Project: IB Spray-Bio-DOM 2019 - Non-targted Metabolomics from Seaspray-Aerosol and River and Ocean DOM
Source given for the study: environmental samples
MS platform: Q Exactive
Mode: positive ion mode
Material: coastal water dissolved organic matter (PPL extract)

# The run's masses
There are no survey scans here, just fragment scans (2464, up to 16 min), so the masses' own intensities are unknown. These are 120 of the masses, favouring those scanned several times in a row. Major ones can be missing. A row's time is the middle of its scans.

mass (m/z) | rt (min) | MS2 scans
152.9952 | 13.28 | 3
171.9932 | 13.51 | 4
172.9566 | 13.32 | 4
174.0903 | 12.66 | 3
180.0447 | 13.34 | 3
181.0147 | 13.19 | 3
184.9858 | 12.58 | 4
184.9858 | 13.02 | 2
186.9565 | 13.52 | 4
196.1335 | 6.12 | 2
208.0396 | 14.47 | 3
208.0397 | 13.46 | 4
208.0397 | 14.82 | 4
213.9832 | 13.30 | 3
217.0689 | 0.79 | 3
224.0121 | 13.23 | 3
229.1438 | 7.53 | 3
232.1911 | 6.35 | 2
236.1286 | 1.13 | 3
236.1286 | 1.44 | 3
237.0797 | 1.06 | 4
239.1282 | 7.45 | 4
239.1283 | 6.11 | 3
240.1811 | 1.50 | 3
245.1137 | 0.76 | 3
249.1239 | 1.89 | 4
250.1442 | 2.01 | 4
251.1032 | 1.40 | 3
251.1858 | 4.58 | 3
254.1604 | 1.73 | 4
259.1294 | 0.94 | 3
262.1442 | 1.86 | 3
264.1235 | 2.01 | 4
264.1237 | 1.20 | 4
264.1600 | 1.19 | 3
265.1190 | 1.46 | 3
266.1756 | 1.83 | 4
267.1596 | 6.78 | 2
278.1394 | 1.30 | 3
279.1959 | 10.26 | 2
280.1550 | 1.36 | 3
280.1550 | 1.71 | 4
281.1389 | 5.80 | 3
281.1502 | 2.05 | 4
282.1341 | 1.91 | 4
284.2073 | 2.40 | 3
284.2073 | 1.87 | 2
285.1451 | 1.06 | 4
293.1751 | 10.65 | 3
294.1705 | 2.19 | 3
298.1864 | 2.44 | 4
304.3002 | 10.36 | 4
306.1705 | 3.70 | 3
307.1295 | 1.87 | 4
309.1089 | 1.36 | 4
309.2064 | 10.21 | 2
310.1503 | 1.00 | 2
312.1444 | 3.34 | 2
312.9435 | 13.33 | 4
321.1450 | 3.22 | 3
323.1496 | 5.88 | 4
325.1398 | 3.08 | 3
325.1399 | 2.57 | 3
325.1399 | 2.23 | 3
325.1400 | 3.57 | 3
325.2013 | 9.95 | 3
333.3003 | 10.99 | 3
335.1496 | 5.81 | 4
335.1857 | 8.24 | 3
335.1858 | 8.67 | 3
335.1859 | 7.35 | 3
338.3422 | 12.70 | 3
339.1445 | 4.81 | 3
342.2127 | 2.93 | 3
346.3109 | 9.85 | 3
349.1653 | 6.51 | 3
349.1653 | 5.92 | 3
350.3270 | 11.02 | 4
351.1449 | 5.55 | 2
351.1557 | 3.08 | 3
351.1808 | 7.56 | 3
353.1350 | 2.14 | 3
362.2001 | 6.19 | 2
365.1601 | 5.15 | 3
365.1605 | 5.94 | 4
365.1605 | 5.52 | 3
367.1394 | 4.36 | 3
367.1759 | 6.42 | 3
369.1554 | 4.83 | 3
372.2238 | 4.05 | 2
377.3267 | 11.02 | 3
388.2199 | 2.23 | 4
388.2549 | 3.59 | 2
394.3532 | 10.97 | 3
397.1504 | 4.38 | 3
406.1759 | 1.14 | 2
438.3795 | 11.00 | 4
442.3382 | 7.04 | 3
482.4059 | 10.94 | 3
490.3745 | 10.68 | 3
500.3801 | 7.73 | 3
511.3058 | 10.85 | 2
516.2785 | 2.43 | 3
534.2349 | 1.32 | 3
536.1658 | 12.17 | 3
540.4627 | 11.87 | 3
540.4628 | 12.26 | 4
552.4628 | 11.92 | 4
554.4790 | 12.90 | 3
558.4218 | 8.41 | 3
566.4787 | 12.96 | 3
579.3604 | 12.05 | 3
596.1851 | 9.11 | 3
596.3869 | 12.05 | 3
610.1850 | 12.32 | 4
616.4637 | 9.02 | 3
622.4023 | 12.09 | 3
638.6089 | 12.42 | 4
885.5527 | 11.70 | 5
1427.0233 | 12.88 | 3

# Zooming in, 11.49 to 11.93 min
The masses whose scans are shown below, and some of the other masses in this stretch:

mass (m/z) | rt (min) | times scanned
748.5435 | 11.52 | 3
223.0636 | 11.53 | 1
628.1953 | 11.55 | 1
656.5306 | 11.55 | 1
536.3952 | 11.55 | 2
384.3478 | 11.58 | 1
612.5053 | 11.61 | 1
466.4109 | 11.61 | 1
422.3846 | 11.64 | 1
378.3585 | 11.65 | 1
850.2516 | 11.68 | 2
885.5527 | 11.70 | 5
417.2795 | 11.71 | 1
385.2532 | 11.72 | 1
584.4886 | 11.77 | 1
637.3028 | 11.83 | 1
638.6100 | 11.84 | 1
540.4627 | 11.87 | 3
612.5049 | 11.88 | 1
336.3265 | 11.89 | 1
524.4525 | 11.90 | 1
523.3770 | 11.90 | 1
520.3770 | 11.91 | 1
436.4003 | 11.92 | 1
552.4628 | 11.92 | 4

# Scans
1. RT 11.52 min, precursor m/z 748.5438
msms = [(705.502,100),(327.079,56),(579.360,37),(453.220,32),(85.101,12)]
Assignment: Fragments with one fitting formula: 85.101 C6H13+. Candidate ion formulas, none certain: C47H75NO4P+, score 0.13. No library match.

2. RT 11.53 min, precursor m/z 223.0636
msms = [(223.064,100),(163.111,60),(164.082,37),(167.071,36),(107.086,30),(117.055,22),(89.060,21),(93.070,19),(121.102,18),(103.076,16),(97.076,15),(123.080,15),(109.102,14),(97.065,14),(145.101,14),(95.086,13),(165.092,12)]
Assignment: Fragments with one fitting formula: 117.055 C5H9O3+, 107.086 C8H11+, 103.076 C5H11O2+, 97.076 C5H9N2+, 97.065 C6H9O+, 95.086 C7H11+, 93.070 C7H9+, 89.060 C4H9O2+. No confident formula. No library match.

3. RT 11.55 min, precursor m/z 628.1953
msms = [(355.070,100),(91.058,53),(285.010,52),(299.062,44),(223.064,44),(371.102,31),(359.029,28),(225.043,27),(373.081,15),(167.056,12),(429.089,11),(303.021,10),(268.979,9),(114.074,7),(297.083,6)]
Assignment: Reads as siloxane background ion.

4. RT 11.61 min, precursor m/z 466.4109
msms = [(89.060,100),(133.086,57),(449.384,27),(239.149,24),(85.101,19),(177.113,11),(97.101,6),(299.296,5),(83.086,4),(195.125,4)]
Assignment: [M+NH4]+ of C25H52O6; a weak lead is CCCCCCCCCCCCCCCOCCOCCOCCOCCOCCO or something close to it.
Fragment ions: 83.086 = C6H11+; 85.101 = C6H13+; 97.101 = C7H13+; 239.149 = C10H23O6+; 449.384 = C25H53O6+ (NH3 lost)

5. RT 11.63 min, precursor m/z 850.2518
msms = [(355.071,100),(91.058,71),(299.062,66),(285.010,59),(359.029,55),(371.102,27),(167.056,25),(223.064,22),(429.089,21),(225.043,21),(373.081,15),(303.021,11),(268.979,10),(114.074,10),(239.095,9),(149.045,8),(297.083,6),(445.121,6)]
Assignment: Reads as siloxane background ion.

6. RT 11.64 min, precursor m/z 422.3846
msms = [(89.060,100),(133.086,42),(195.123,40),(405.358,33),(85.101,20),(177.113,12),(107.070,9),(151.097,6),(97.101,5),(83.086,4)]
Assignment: [M+NH4]+ of C23H48O5; a weak lead is 2-[2-[2-(2-pentadecoxyethoxy)ethoxy]ethoxy]ethanol, CCCCCCCCCCCCCCCOCCOCCOCCOCCO or something close to it. Class: Organooxygen compounds.
Fragment ions: 83.086 = C6H11+; 85.101 = C6H13+; 97.101 = C7H13+; 107.070 = C4H11O3+; 151.097 = C6H15O4+; 195.123 = C8H19O5+; 405.358 = C23H49O5+ (NH3 lost)

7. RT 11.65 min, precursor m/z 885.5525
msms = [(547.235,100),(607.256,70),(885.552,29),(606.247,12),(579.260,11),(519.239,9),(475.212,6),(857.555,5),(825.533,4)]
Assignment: Likely formula C55H72N4O6 ([M+H]+, ion C55H73N4O6+).
Structure candidates for C55H72N4O6 [M+H]+, most likely first: Pheophytin-b, C=Cc1c(C)c2cc3nc(c4c5[nH]c(cc6nc(cc1[nH]2)C(C=O)=C6CC)c(C)c5C(=O)C4C(=O)OC)C(CCC(=O)OCC=C(C)CCCC(C)CCCC(C)CCCC(C)C)C3C 0.56; other 0.44
Fragment ions: 475.212 = C29H31O6+; 519.239 = C32H31N4O3+; 547.235 = C33H31N4O4+; 579.260 = C34H35N4O5+; 606.247 = C35H34N4O6+•; 607.256 = C35H35N4O6+; 825.533 = C53H69N4O4+ (C2H4O2 lost); 885.552 = C55H73N4O6+ precursor

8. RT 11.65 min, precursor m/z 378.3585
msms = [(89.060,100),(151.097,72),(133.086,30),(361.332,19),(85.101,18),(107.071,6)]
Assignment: [M+NH4]+ of C21H44O4; a weak lead is 2-[2-(2-pentadecoxyethoxy)ethoxy]ethanol, CCCCCCCCCCCCCCCOCCOCCOCCO or something close to it.
Fragment ions: 85.101 = C6H13+; 107.071 = C4H11O3+; 151.097 = C6H15O4+; 361.332 = C21H45O4+ (NH3 lost)

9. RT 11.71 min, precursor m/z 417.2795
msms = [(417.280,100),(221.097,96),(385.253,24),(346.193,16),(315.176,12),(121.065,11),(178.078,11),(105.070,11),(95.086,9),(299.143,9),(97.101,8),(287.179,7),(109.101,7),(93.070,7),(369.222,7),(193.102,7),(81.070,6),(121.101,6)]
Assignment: Precursor loses CH4O to 385.253. Candidate ion formulas, none certain: C29H37O2+, score 0.86. If C29H37O2+: assigned product ions: 385.253 C28H33O+, 369.222 C27H29O+, 315.176 C23H23O+, 221.097 C16H13O+, 193.102 C15H13+, 121.101 C9H13+, 121.065 C8H9O+, 109.101 C8H13+, 105.070 C8H9+, 97.101 C7H13+, 95.086 C7H11+, 93.070 C7H9+, 81.070 C6H9+. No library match.

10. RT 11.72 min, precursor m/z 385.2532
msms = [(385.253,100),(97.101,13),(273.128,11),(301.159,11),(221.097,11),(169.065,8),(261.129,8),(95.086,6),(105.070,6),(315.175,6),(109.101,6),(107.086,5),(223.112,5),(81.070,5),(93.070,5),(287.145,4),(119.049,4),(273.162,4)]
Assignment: Candidate ion formulas, none certain: C28H33O+, score 0.64. If C28H33O+: peaks explained: 315.175 C23H23O+, 301.159 C22H21O+, 287.145 C21H19O+, 273.128 C20H17O+, 261.129 C19H17O+, 223.112 C16H15O+, 221.097 C16H13O+, 169.065 C12H9O+, 119.049 C8H7O+, 109.101 C8H13+, 107.086 C8H11+, 105.070 C8H9+, 97.101 C7H13+, 95.086 C7H11+, 93.070 C7H9+, 81.070 C6H9+. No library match.

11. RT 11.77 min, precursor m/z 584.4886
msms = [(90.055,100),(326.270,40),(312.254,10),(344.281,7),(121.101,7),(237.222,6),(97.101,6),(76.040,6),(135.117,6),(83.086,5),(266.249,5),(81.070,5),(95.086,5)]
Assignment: Tentative composition C34H66NO6+.
Fragment ions: 76.040 = C2H6NO2+; 81.070 = C6H9+; 83.086 = C6H11+; 90.055 = C3H8NO2+; 95.086 = C7H11+; 97.101 = C7H13+; 121.101 = C9H13+; 135.117 = C10H15+; 237.222 = C16H29O+; 266.249 = C17H32NO+; 312.254 = C18H34NO3+; 326.270 = C19H36NO3+; 344.281 = C19H38NO4+

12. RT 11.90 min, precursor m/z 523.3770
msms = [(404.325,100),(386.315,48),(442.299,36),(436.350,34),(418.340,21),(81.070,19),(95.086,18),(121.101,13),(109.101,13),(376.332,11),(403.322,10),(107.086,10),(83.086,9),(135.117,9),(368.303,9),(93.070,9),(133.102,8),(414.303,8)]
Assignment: Fragments with one fitting formula: 135.117 C10H15+, 133.102 C10H13+, 121.101 C9H13+, 109.101 C8H13+, 107.086 C8H11+, 95.086 C7H11+, 93.070 C7H9+, 83.086 C6H11+, 81.070 C6H9+. No confident formula. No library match.

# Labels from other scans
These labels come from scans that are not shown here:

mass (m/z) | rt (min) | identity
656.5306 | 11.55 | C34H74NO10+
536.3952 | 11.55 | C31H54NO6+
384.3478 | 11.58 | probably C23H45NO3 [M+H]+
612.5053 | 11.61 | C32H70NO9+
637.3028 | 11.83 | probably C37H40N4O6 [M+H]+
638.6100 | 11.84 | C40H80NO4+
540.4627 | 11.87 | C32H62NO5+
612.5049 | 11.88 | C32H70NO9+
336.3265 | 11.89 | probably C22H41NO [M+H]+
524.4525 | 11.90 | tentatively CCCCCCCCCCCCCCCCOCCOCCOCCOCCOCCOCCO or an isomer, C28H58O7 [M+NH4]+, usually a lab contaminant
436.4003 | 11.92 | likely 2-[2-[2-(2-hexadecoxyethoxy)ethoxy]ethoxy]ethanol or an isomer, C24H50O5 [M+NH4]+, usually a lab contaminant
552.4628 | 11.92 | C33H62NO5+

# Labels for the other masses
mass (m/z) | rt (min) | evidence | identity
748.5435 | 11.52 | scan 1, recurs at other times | unassigned (perhaps background, or a peak's tail)
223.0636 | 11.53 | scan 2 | unassigned
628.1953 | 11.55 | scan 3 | probably a siloxane background ion
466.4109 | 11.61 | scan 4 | tentatively CCCCCCCCCCCCCCCOCCOCCOCCOCCOCCO or an isomer, C25H52O6 [M+NH4]+, usually a lab contaminant
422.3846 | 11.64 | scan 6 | tentatively 2-[2-[2-(2-pentadecoxyethoxy)ethoxy]ethoxy]ethanol or an isomer, C23H48O5 [M+NH4]+, usually a lab contaminant
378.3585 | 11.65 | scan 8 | tentatively 2-[2-(2-pentadecoxyethoxy)ethoxy]ethanol or an isomer, C21H44O4 [M+NH4]+, usually a lab contaminant
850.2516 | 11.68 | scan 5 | probably a siloxane background ion
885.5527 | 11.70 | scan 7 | probably C55H72N4O6 [M+H]+
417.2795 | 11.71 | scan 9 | unassigned
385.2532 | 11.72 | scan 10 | unassigned
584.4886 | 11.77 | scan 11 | tentatively C34H66NO6+
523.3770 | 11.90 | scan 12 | unassigned
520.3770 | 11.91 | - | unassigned